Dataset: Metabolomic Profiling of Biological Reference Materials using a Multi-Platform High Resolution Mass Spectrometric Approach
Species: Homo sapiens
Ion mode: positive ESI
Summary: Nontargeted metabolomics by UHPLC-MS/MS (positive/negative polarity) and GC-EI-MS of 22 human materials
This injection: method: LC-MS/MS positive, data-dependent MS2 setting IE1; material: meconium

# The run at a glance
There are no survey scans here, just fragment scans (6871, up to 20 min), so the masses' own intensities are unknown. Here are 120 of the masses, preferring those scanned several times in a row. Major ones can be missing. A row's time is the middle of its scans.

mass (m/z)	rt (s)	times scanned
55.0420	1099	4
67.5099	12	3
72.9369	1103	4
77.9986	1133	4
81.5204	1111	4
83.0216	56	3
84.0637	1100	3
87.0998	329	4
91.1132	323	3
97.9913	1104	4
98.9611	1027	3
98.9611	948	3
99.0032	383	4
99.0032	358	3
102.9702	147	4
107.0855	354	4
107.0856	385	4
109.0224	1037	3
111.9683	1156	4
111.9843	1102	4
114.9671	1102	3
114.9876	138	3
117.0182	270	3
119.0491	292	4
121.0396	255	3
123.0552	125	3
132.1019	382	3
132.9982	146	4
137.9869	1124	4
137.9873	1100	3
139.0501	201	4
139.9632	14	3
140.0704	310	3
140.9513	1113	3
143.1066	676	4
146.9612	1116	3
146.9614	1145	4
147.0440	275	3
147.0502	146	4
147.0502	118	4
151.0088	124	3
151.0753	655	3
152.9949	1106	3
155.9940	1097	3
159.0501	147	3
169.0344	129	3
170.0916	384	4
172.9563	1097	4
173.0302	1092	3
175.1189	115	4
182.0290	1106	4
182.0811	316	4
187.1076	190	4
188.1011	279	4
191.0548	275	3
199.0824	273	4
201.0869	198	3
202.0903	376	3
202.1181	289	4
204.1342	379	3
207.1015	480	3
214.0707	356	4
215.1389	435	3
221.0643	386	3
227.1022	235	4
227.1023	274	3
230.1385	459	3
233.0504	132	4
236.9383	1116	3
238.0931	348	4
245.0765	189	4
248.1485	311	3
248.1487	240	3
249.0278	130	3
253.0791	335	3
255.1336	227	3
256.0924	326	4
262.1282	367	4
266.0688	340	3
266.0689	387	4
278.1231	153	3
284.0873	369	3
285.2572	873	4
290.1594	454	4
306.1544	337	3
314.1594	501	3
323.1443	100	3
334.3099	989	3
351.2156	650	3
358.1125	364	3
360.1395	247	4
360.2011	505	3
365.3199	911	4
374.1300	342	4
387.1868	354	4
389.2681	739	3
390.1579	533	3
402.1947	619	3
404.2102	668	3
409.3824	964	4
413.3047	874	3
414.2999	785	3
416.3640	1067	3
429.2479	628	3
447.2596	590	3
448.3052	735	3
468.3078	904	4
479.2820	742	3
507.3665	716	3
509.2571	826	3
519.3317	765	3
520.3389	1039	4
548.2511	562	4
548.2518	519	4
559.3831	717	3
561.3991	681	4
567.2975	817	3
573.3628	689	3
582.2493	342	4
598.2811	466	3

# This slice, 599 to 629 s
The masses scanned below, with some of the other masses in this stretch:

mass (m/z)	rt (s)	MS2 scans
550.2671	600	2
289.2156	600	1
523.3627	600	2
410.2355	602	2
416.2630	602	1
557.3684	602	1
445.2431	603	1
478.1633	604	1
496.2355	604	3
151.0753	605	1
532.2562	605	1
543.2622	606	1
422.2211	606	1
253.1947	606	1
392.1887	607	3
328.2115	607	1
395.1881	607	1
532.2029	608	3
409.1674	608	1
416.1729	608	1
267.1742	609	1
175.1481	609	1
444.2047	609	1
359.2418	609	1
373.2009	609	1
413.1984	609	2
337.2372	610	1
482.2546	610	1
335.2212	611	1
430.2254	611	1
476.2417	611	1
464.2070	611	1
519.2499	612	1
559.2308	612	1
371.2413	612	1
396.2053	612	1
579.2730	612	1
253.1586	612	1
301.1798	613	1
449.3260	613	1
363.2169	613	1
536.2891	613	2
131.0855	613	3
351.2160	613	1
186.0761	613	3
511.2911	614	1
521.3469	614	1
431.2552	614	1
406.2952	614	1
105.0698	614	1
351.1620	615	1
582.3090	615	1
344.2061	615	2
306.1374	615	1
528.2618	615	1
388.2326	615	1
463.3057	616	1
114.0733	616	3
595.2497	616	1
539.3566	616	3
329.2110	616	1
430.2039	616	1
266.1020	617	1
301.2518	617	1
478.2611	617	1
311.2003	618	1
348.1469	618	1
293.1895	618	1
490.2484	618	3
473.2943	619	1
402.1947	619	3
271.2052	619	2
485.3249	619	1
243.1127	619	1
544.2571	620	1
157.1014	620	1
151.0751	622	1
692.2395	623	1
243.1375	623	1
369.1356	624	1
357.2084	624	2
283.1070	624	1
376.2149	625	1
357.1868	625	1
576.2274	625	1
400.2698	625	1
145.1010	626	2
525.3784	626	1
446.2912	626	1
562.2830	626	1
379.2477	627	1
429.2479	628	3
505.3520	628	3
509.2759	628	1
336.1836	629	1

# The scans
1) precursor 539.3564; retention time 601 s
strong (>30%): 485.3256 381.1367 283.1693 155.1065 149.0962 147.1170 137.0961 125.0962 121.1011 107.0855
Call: Tentative composition C30H51O8+. Another ion of the same compound would help confirm this.
Assigned peaks: m/z 485.3256 C30H45O5+ (loss of 3 H2O); m/z 283.1693 C19H23O2+; m/z 155.1065 C9H15O2+; m/z 149.0962 C10H13O+; m/z 147.1170 C11H15+; m/z 137.0961 C9H13O+; m/z 125.0962 C8H13O+; m/z 121.1011 C9H13+; m/z 107.0855 C8H11+

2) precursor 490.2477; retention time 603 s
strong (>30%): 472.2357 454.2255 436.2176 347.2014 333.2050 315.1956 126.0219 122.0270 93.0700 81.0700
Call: Precursor loses 3 H2O to 436.2176. Fragments with one fitting formula: 93.0700 C7H9+, 81.0700 C6H9+. Formula: undetermined. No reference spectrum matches.

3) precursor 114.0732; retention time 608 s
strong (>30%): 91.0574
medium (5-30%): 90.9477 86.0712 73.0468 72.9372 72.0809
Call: Formula: undetermined. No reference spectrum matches.

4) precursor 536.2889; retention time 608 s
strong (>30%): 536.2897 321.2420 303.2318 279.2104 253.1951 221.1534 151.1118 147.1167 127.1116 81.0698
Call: Tentative composition C25H46NO9S+. Another ion of the same compound would help confirm this.
Assigned peaks: m/z 536.2897 C25H46NO9S+ (precursor); m/z 321.2420 C20H33O3+; m/z 303.2318 C20H31O2+; m/z 279.2104 C21H27+; m/z 253.1951 C19H25+; m/z 221.1534 C14H21O2+; m/z 151.1118 C10H15O+; m/z 147.1167 C11H15+; m/z 127.1116 C8H15O+; m/z 81.0698 C6H9+

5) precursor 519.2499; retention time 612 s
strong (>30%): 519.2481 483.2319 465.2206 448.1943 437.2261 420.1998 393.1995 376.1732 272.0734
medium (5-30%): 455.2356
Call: Formula: undetermined. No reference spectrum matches.

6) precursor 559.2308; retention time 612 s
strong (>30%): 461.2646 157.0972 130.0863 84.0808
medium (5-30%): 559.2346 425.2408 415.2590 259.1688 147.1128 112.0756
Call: Fragments with one fitting formula: 157.0972 C7H13N2O2+, 147.1128 C6H15N2O2+, 130.0863 C6H12NO2+, 112.0756 C6H10NO+, 84.0808 C5H10N+. Tentative formulas, best first: C25H39N2O10S+ 0.23. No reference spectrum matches.

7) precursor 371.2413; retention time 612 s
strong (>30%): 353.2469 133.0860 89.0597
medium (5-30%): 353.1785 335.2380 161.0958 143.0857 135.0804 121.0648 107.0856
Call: Fragments with one fitting formula: 143.0857 C11H11+, 135.0804 C9H11O+, 133.0860 C6H13O3+, 121.0648 C8H9O+, 107.0856 C8H11+, 89.0597 C4H9O2+. Formula: undetermined. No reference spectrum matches.

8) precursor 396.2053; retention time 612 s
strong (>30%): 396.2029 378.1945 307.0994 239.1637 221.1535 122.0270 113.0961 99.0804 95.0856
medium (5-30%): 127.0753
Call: Tentative composition C17H34NO7S+. Another ion of the same compound would help confirm this.
Assigned peaks: m/z 396.2029 C17H34NO7S+ (precursor); m/z 378.1945 C17H32NO6S+ (loss of H2O); m/z 239.1637 C14H23O3+; m/z 221.1535 C14H21O2+; m/z 127.0753 C7H11O2+; m/z 122.0270 C3H8NO2S+; m/z 113.0961 C7H13O+; m/z 99.0804 C6H11O+; m/z 95.0856 C7H11+

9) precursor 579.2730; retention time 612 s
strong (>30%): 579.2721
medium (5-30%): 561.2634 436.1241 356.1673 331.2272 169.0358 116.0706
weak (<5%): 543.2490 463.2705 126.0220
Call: Precursor loses H2O to 561.2634. Fragments with one fitting formula: 116.0706 C5H10NO2+. Formula: undetermined. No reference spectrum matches.

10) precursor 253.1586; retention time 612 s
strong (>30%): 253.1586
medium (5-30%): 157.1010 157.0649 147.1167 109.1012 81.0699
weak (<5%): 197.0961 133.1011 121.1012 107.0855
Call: Composition C18H21O+; not identified further.
Assigned peaks: m/z 253.1586 C18H21O+ (precursor); m/z 197.0961 C14H13O+ (loss of C4H8); m/z 157.1010 C12H13+ (loss of C6H8O); m/z 157.0649 C11H9O+ (loss of C7H12); m/z 147.1167 C11H15+ (loss of C7H6O); m/z 133.1011 C10H13+ (loss of C8H8O); m/z 121.1012 C9H13+ (loss of C9H8O); m/z 109.1012 C8H13+ (loss of C10H8O); m/z 107.0855 C8H11+ (loss of C10H10O); m/z 81.0699 C6H9+ (loss of C12H12O)

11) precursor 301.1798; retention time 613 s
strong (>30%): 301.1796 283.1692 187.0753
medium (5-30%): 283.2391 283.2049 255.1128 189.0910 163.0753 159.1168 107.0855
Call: Composition C19H25O3+; not identified further.
Assigned peaks: m/z 301.1796 C19H25O3+ (precursor); m/z 283.1692 C19H23O2+ (loss of H2O); m/z 189.0910 C12H13O2+ (loss of C7H12O); m/z 187.0753 C12H11O2+ (loss of C7H14O); m/z 163.0753 C10H11O2+ (loss of C9H14O); m/z 159.1168 C12H15+ (loss of C7H10O3); m/z 107.0855 C8H11+ (loss of C11H14O3)

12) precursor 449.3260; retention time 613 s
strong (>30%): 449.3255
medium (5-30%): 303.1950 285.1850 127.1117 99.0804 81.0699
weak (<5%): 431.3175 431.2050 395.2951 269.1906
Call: Likely formula C27H44O5 ([M+H]+, ion C27H45O5+). Likely class: Steroids and steroid derivatives.
Assigned peaks: m/z 449.3255 C27H45O5+ (precursor); m/z 395.2951 C27H39O2+ (loss of 3 H2O); m/z 303.1950 C19H27O3+ (loss of C8H18O2); m/z 127.1117 C8H15O+; m/z 99.0804 C6H11O+; m/z 81.0699 C6H9+
Chance of each structure: 25% 2-Deoxyecdysone, CC(C(O)CCC(C)(C)O)C1CCC2(O)C3=CC(=O)C4CC(O)CCC4(C)C3CCC12C as [M+H]+; 12% CC(CO)CCC1OC2CC3C4CC(=O)C5CC(O)C(O)CC5(C)C4CCC3(C)C2C1C as [M+H]+; 6% CC(C)(O)CCC(O)C(C)(O)C1CCC2C3CC(=O)C4CC(O)C(O)CC4(C)C3CCC21C as [M+H-H2O]+; 4% CC(C(O)CCC(C)(C)O)C1CCC2(O)C3=CC(=O)C4CCC(O)CC4(C)C3CCC12C as [M+H]+; 53% none of these

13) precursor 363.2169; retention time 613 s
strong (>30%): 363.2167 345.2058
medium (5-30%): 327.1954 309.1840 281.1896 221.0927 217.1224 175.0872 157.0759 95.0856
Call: Tentative composition C21H31O5+.
Assigned peaks: m/z 363.2167 C21H31O5+ (precursor); m/z 345.2058 C21H29O4+ (loss of H2O); m/z 327.1954 C21H27O3+ (loss of 2 H2O); m/z 309.1840 C21H25O2+ (loss of 3 H2O); m/z 281.1896 C20H25O+; m/z 217.1224 C14H17O2+ (loss of C7H14O3); m/z 95.0856 C7H11+

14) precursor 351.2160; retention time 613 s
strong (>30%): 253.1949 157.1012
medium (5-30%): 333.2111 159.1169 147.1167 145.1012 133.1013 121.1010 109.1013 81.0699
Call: Likely formula C20H30O5 ([M+H]+, ion C20H31O5+).
Assigned peaks: m/z 253.1949 C19H25+; m/z 159.1169 C12H15+ (loss of C8H16O5); m/z 157.1012 C12H13+ (loss of C8H18O5); m/z 147.1167 C11H15+; m/z 145.1012 C11H13+; m/z 133.1013 C10H13+; m/z 121.1010 C9H13+; m/z 109.1013 C8H13+; m/z 81.0699 C6H9+

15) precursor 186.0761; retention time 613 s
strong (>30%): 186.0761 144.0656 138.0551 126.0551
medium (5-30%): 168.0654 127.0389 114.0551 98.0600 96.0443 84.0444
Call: Composition C8H12NO4+; not identified further. Likely class: Organooxygen compounds.
Assigned peaks: m/z 186.0761 C8H12NO4+ (precursor); m/z 168.0654 C8H10NO3+ (loss of H2O); m/z 144.0656 C6H10NO3+ (loss of C2H2O); m/z 138.0551 C7H8NO2+ (loss of CH4O2); m/z 127.0389 C6H7O3+ (loss of C2H5NO); m/z 126.0551 C6H8NO2+ (loss of C2H4O2); m/z 114.0551 C5H8NO2+ (loss of C3H4O2); m/z 98.0600 C5H8NO+ (loss of C3H4O3); m/z 96.0443 C5H6NO+ (loss of C3H6O3); m/z 84.0444 C4H6NO+ (loss of C4H6O3)

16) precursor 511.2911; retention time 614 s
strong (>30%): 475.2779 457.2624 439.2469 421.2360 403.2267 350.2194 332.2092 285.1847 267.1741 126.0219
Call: Formula: undetermined. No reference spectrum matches.

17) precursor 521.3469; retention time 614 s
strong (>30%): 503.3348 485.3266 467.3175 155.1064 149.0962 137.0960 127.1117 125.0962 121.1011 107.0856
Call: Composition C30H49O7+; not identified further.
Assigned peaks: m/z 503.3348 C30H47O6+ (loss of H2O); m/z 485.3266 C30H45O5+ (loss of 2 H2O); m/z 155.1064 C9H15O2+; m/z 149.0962 C10H13O+; m/z 137.0960 C9H13O+; m/z 127.1117 C8H15O+; m/z 125.0962 C8H13O+; m/z 121.1011 C9H13+; m/z 107.0856 C8H11+

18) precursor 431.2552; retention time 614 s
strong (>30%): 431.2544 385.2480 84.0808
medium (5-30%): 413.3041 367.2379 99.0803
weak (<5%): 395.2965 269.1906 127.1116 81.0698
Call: Fragments with one fitting formula: 99.0803 C6H11O+, 84.0808 C5H10N+, 81.0698 C6H9+. Tentative formulas, best first: C24H35N2O5+ 0.48. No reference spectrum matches.

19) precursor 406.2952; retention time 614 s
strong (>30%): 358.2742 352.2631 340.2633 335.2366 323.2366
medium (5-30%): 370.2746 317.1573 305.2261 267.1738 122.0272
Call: Composition C24H40NO4+; not identified further.
Assigned peaks: m/z 370.2746 C24H36NO2+ (loss of 2 H2O); m/z 358.2742 C23H36NO2+ (loss of CH4O2); m/z 352.2631 C24H34NO+ (loss of 3 H2O); m/z 340.2633 C23H34NO+; m/z 335.2366 C24H31O+; m/z 323.2366 C23H31O+; m/z 305.2261 C23H29+

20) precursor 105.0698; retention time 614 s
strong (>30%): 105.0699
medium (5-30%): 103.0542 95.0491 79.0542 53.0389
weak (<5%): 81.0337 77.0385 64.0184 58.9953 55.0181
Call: Composition C8H9+; not identified further.

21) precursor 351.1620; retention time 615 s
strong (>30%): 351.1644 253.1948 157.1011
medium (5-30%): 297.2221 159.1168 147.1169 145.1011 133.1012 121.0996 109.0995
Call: Tentative composition C19H27O4S+.
Assigned peaks: m/z 351.1644 C19H27O4S+ (precursor); m/z 253.1948 C19H25+ (loss of H2O4S); m/z 159.1168 C12H15+ (loss of C7H12O4S); m/z 157.1011 C12H13+ (loss of C7H14O4S); m/z 147.1169 C11H15+; m/z 145.1011 C11H13+; m/z 133.1012 C10H13+

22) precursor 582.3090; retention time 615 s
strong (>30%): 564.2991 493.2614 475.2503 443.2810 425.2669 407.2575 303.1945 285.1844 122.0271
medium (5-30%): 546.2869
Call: Precursor loses H2O to 564.2991, 2 H2O to 546.2869. Formula: undetermined. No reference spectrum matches.

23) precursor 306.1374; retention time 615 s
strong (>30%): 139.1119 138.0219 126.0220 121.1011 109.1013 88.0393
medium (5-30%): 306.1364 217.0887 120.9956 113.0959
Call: Tentative composition C13H24NO5S+.
Assigned peaks: m/z 306.1364 C13H24NO5S+ (precursor); m/z 217.0887 C10H17O3S+ (loss of C3H7NO2); m/z 139.1119 C9H15O+ (loss of C4H9NO4S); m/z 138.0219 C3H8NO3S+ (loss of C10H16O2); m/z 126.0220 C2H8NO3S+ (loss of C11H16O2); m/z 121.1011 C9H13+ (loss of C4H11NO5S); m/z 120.9956 C3H5O3S+ (loss of C10H19NO2); m/z 113.0959 C7H13O+ (loss of C6H11NO4S); m/z 109.1013 C8H13+ (loss of C5H11NO5S); m/z 88.0393 C3H6NO2+

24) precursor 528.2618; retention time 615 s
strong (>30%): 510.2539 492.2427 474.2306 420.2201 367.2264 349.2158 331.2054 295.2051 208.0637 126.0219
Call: Likely formula C26H41NO8S ([M+H]+, ion C26H42NO8S+).
Assigned peaks: m/z 492.2427 C26H38NO6S+ (loss of 2 H2O); m/z 474.2306 C26H36NO5S+ (loss of 3 H2O); m/z 420.2201 C23H34NO4S+ (loss of C3H8O4); m/z 367.2264 C24H31O3+; m/z 349.2158 C24H29O2+; m/z 331.2054 C24H27O+; m/z 295.2051 C21H27O+; m/z 208.0637 C7H14NO4S+; m/z 126.0219 C2H8NO3S+
Chance of each structure for C26H41NO8S [M+H]+: 13% CC(CCC(=O)NCCS(=O)(=O)O)C1CCC2C3C(=O)CC4CC(O)CC(=O)C4(C)C3CC(O)C12C (in silico); 87% none of these

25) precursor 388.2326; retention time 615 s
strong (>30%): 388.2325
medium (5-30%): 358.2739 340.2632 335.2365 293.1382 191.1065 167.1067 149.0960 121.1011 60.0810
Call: Tentative composition C19H34NO7+.
Assigned peaks: m/z 388.2325 C19H34NO7+ (precursor); m/z 293.1382 C16H21O5+; m/z 191.1065 C12H15O2+; m/z 167.1067 C10H15O2+; m/z 149.0960 C10H13O+; m/z 121.1011 C9H13+; m/z 60.0810 C3H10N+

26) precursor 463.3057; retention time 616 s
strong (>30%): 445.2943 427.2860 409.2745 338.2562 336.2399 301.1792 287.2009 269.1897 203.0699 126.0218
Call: Composition C27H43O6+; not identified further.
Assigned peaks: m/z 445.2943 C27H41O5+ (loss of H2O); m/z 409.2745 C27H37O3+ (loss of 3 H2O); m/z 301.1792 C19H25O3+ (loss of C8H18O3); m/z 287.2009 C19H27O2+ (loss of C8H16O4); m/z 269.1897 C19H25O+ (loss of C8H18O5); m/z 203.0699 C12H11O3+

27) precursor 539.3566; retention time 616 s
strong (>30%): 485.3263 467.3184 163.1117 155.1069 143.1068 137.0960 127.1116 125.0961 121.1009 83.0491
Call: Tentative composition C30H51O8+. Another ion of the same compound would help confirm this.
Assigned peaks: m/z 485.3263 C30H45O5+ (loss of 3 H2O); m/z 163.1117 C11H15O+; m/z 155.1069 C9H15O2+; m/z 143.1068 C8H15O2+; m/z 137.0960 C9H13O+; m/z 127.1116 C8H15O+; m/z 125.0961 C8H13O+; m/z 121.1009 C9H13+; m/z 83.0491 C5H7O+

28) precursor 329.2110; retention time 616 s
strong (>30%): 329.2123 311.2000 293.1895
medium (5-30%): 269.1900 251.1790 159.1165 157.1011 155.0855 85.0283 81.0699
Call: Composition C21H29O3+; not identified further.
Assigned peaks: m/z 329.2123 C21H29O3+ (precursor); m/z 311.2000 C21H27O2+ (loss of H2O); m/z 293.1895 C21H25O+ (loss of 2 H2O); m/z 269.1900 C19H25O+ (loss of C2H4O2); m/z 251.1790 C19H23+ (loss of C2H6O3); m/z 159.1165 C12H15+ (loss of C9H14O3); m/z 157.1011 C12H13+ (loss of C9H16O3); m/z 155.0855 C12H11+ (loss of C9H18O3); m/z 85.0283 C4H5O2+; m/z 81.0699 C6H9+

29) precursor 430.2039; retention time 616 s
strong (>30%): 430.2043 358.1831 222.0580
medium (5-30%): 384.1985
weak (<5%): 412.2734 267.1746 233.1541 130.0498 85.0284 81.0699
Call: Likely formula C24H31NO4S ([M+H]+, ion C24H32NO4S+).
Assigned peaks: m/z 430.2043 C24H32NO4S+ (precursor); m/z 384.1985 C23H30NO2S+ (loss of CH2O2); m/z 358.1831 C21H28NO2S+ (loss of C3H4O2); m/z 267.1746 C19H23O+ (loss of C5H9NO3S); m/z 233.1541 C15H21O2+ (loss of C9H11NO2S); m/z 222.0580 C11H12NO2S+; m/z 130.0498 C5H8NO3+; m/z 85.0284 C4H5O2+; m/z 81.0699 C6H9+

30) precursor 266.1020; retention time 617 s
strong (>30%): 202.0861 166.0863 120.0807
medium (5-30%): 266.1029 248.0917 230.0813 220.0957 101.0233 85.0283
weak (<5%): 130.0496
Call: Likely N-succinyl-phenylalanine, O=C(O)CCC(=O)NC(Cc1ccccc1)C(=O)O (C13H15NO5, [M+H]+).
Assigned peaks: m/z 266.1029 C13H16NO5+ (precursor); m/z 248.0917 C13H14NO4+ (loss of H2O); m/z 230.0813 C13H12NO3+ (loss of 2 H2O); m/z 202.0861 C12H12NO2+ (loss of CH2O2 + H2O); m/z 166.0863 C9H12NO2+ (piece *NC(Cc1ccccc1)C(=O)O); m/z 130.0496 C5H8NO3+ (loss of C8H8O2); m/z 120.0807 C8H10N+ phenylalanine immonium; m/z 101.0233 C4H5O3+ (piece *C(=O)CCC(=O)O); m/z 85.0283 C4H5O2+ (loss of C9H11NO3)
Chance of each structure for C13H15NO5 [M+H]+: 73% N-succinyl-phenylalanine, O=C(O)CCC(=O)NC(Cc1ccccc1)C(=O)O; 27% none of these

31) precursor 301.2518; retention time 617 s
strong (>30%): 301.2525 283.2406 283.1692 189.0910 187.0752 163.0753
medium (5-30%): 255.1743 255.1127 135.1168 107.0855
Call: Tentative composition C21H33O+.

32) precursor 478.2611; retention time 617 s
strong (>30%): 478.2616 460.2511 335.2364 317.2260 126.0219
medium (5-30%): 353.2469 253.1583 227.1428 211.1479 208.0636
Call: Composition C26H40NO5S+; not identified further. Likely class: Steroids and steroid derivatives.
Assigned peaks: m/z 478.2616 C26H40NO5S+ (precursor); m/z 460.2511 C26H38NO4S+ (loss of H2O); m/z 353.2469 C24H33O2+ (loss of C2H7NO3S); m/z 335.2364 C24H31O+; m/z 317.2260 C24H29+; m/z 253.1583 C18H21O+; m/z 227.1428 C16H19O+; m/z 211.1479 C16H19+; m/z 208.0636 C7H14NO4S+; m/z 126.0219 C2H8NO3S+

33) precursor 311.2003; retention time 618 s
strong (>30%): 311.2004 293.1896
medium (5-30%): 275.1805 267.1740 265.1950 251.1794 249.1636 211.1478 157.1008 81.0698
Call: Composition C21H27O2+; not identified further.
Assigned peaks: m/z 311.2004 C21H27O2+ (precursor); m/z 293.1896 C21H25O+ (loss of H2O); m/z 267.1740 C19H23O+ (loss of C2H4O); m/z 265.1950 C20H25+ (loss of CH2O2); m/z 251.1794 C19H23+ (loss of C2H4O2); m/z 249.1636 C19H21+ (loss of C2H6O2); m/z 211.1478 C16H19+ (loss of C5H8O2); m/z 157.1008 C12H13+ (loss of C9H14O2); m/z 81.0698 C6H9+

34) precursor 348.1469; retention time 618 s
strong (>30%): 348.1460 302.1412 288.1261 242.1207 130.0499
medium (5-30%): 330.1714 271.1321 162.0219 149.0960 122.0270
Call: Composition C15H26NO6S+; not identified further.
Assigned peaks: m/z 348.1460 C15H26NO6S+ (precursor); m/z 302.1412 C14H24NO4S+ (loss of CH2O2); m/z 288.1261 C13H22NO4S+ (loss of C2H4O2); m/z 242.1207 C12H20NO2S+ (loss of C3H6O4); m/z 162.0219 C5H8NO3S+ (loss of C10H18O3); m/z 149.0960 C10H13O+ (loss of C5H13NO5S); m/z 130.0499 C5H8NO3+; m/z 122.0270 C3H8NO2S+

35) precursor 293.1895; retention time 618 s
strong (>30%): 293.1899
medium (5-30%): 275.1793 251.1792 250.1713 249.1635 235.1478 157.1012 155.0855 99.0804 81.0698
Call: Composition C21H25O+; not identified further.
Assigned peaks: m/z 293.1899 C21H25O+ (precursor); m/z 275.1793 C21H23+ (loss of H2O); m/z 251.1792 C19H23+ (loss of C2H2O); m/z 250.1713 C19H22+•; m/z 249.1635 C19H21+ (loss of C2H4O); m/z 235.1478 C18H19+ (loss of C3H6O); m/z 157.1012 C12H13+ (loss of C9H12O); m/z 155.0855 C12H11+ (loss of C9H14O); m/z 99.0804 C6H11O+ (loss of C15H14); m/z 81.0698 C6H9+

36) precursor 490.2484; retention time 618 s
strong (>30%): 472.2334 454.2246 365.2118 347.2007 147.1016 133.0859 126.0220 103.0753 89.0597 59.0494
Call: Fragments with one fitting formula: 147.1016 C7H15O3+, 133.0859 C6H13O3+, 103.0753 C5H11O2+, 89.0597 C4H9O2+, 59.0494 C3H7O+. Formula: undetermined. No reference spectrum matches.

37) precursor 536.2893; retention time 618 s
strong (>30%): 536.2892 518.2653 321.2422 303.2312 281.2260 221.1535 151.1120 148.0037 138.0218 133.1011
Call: Fragments with one fitting formula: 151.1120 C10H15O+, 133.1011 C10H13+. Formula: undetermined. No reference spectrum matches.

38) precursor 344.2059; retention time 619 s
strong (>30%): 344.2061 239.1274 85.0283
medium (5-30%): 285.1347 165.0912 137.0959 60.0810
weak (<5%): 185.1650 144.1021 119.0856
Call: Lipid: CAR 10:2;O2 (C17H29NO6, [M+H]+). Only the carbons, unsaturation and extra oxygens of the chain are known.
Assigned peaks: m/z 344.2061 C17H30NO6+ (precursor); m/z 239.1274 C13H19O4+ (loss of C4H11NO2); m/z 165.0912 C10H13O2+ (loss of C7H17NO4); m/z 144.1021 C7H14NO2+; m/z 137.0959 C9H13O+; m/z 119.0856 C9H11+; m/z 85.0283 C4H5O2+; m/z 60.0810 C3H10N+

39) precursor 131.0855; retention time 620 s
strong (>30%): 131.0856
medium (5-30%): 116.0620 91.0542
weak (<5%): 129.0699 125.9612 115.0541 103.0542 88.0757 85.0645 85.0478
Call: Composition C10H11+; not identified further. Likely class: Benzene and substituted derivatives.
Assigned peaks: m/z 131.0856 C10H11+ (precursor); m/z 116.0620 C9H8+•; m/z 115.0541 C9H7+ (loss of CH4); m/z 103.0542 C8H7+ (loss of C2H4); m/z 91.0542 C7H7+ (loss of C3H4)

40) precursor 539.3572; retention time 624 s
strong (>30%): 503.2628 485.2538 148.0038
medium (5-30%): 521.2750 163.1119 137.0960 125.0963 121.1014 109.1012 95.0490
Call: Fragments with one fitting formula: 163.1119 C11H15O+, 137.0960 C9H13O+, 125.0963 C8H13O+, 121.1014 C9H13+, 109.1012 C8H13+, 95.0490 C6H7O+. Formula: undetermined. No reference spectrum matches.

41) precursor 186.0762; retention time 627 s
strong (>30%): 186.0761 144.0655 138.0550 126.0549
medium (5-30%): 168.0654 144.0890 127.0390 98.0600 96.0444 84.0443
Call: Composition C8H12NO4+; not identified further.
Assigned peaks: m/z 186.0761 C8H12NO4+ (precursor); m/z 168.0654 C8H10NO3+ (loss of H2O); m/z 144.0655 C6H10NO3+ (loss of C2H2O); m/z 138.0550 C7H8NO2+ (loss of CH4O2); m/z 127.0390 C6H7O3+ (loss of C2H5NO); m/z 126.0549 C6H8NO2+ (loss of C2H4O2); m/z 98.0600 C5H8NO+ (loss of C3H4O3); m/z 96.0444 C5H6NO+ (loss of C3H6O3); m/z 84.0443 C4H6NO+ (loss of C4H6O3)

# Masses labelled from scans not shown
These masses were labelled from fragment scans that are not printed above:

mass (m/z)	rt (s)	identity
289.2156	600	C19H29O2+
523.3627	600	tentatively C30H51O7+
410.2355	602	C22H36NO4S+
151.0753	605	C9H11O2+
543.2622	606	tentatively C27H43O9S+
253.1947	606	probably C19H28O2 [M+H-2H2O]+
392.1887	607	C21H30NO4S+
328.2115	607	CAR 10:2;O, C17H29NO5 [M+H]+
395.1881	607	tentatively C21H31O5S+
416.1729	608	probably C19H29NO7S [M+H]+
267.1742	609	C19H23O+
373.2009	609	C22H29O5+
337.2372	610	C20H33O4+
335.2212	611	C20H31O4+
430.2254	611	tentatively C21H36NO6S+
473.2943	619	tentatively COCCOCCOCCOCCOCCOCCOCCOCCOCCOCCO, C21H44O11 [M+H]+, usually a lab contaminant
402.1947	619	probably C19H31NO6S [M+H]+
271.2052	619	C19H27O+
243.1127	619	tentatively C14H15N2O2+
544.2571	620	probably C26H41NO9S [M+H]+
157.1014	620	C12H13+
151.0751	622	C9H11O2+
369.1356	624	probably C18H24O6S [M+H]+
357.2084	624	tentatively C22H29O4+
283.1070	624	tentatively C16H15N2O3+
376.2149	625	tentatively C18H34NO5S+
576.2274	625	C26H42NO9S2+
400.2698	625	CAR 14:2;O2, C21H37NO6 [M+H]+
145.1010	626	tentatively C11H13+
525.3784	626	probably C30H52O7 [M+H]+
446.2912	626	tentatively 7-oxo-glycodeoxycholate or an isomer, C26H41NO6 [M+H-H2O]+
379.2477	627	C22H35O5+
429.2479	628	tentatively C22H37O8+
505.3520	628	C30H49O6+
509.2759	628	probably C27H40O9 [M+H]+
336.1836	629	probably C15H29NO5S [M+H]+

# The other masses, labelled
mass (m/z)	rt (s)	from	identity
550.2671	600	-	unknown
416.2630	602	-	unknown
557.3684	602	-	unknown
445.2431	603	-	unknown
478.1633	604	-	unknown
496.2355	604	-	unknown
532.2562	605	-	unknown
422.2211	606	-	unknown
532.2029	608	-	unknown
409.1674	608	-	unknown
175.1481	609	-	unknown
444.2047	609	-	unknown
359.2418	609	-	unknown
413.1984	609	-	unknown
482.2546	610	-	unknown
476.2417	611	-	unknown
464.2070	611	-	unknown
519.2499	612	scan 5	unknown
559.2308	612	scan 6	unknown
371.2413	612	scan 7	unknown
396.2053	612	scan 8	tentatively C17H34NO7S+
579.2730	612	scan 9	unknown
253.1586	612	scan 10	C18H21O+
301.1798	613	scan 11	C19H25O3+
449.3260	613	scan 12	probably C27H44O5 [M+H]+
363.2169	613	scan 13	tentatively C21H31O5+
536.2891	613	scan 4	tentatively C25H46NO9S+
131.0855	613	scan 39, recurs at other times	C10H11+ (perhaps background, or a peak's tail)
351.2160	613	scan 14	probably C20H30O5 [M+H]+
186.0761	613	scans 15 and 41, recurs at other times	C8H12NO4+ (perhaps background, or a peak's tail)
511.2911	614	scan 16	unknown
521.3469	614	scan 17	C30H49O7+
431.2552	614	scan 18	unknown
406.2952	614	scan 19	C24H40NO4+
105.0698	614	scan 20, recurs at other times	probably C8H9+ (perhaps background, or a peak's tail)
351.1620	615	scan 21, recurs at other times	tentatively C19H27O4S+ (perhaps background, or a peak's tail)
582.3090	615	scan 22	unknown
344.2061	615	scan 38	CAR 10:2;O2, C17H29NO6 [M+H]+
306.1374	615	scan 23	tentatively C13H24NO5S+
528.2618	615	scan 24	probably C26H41NO8S [M+H]+
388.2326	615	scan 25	tentatively C19H34NO7+
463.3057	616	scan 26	C27H43O6+
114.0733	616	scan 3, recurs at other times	unknown (perhaps background, or a peak's tail)
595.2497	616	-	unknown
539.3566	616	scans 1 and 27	tentatively C30H51O8+
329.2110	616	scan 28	C21H29O3+
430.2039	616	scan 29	probably C24H31NO4S [M+H]+
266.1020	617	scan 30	likely N-succinyl-phenylalanine, C13H15NO5 [M+H]+
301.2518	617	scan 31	tentatively C21H33O+
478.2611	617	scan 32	C26H40NO5S+
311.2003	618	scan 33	C21H27O2+
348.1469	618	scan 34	C15H26NO6S+
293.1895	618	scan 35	C21H25O+
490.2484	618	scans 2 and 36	unknown
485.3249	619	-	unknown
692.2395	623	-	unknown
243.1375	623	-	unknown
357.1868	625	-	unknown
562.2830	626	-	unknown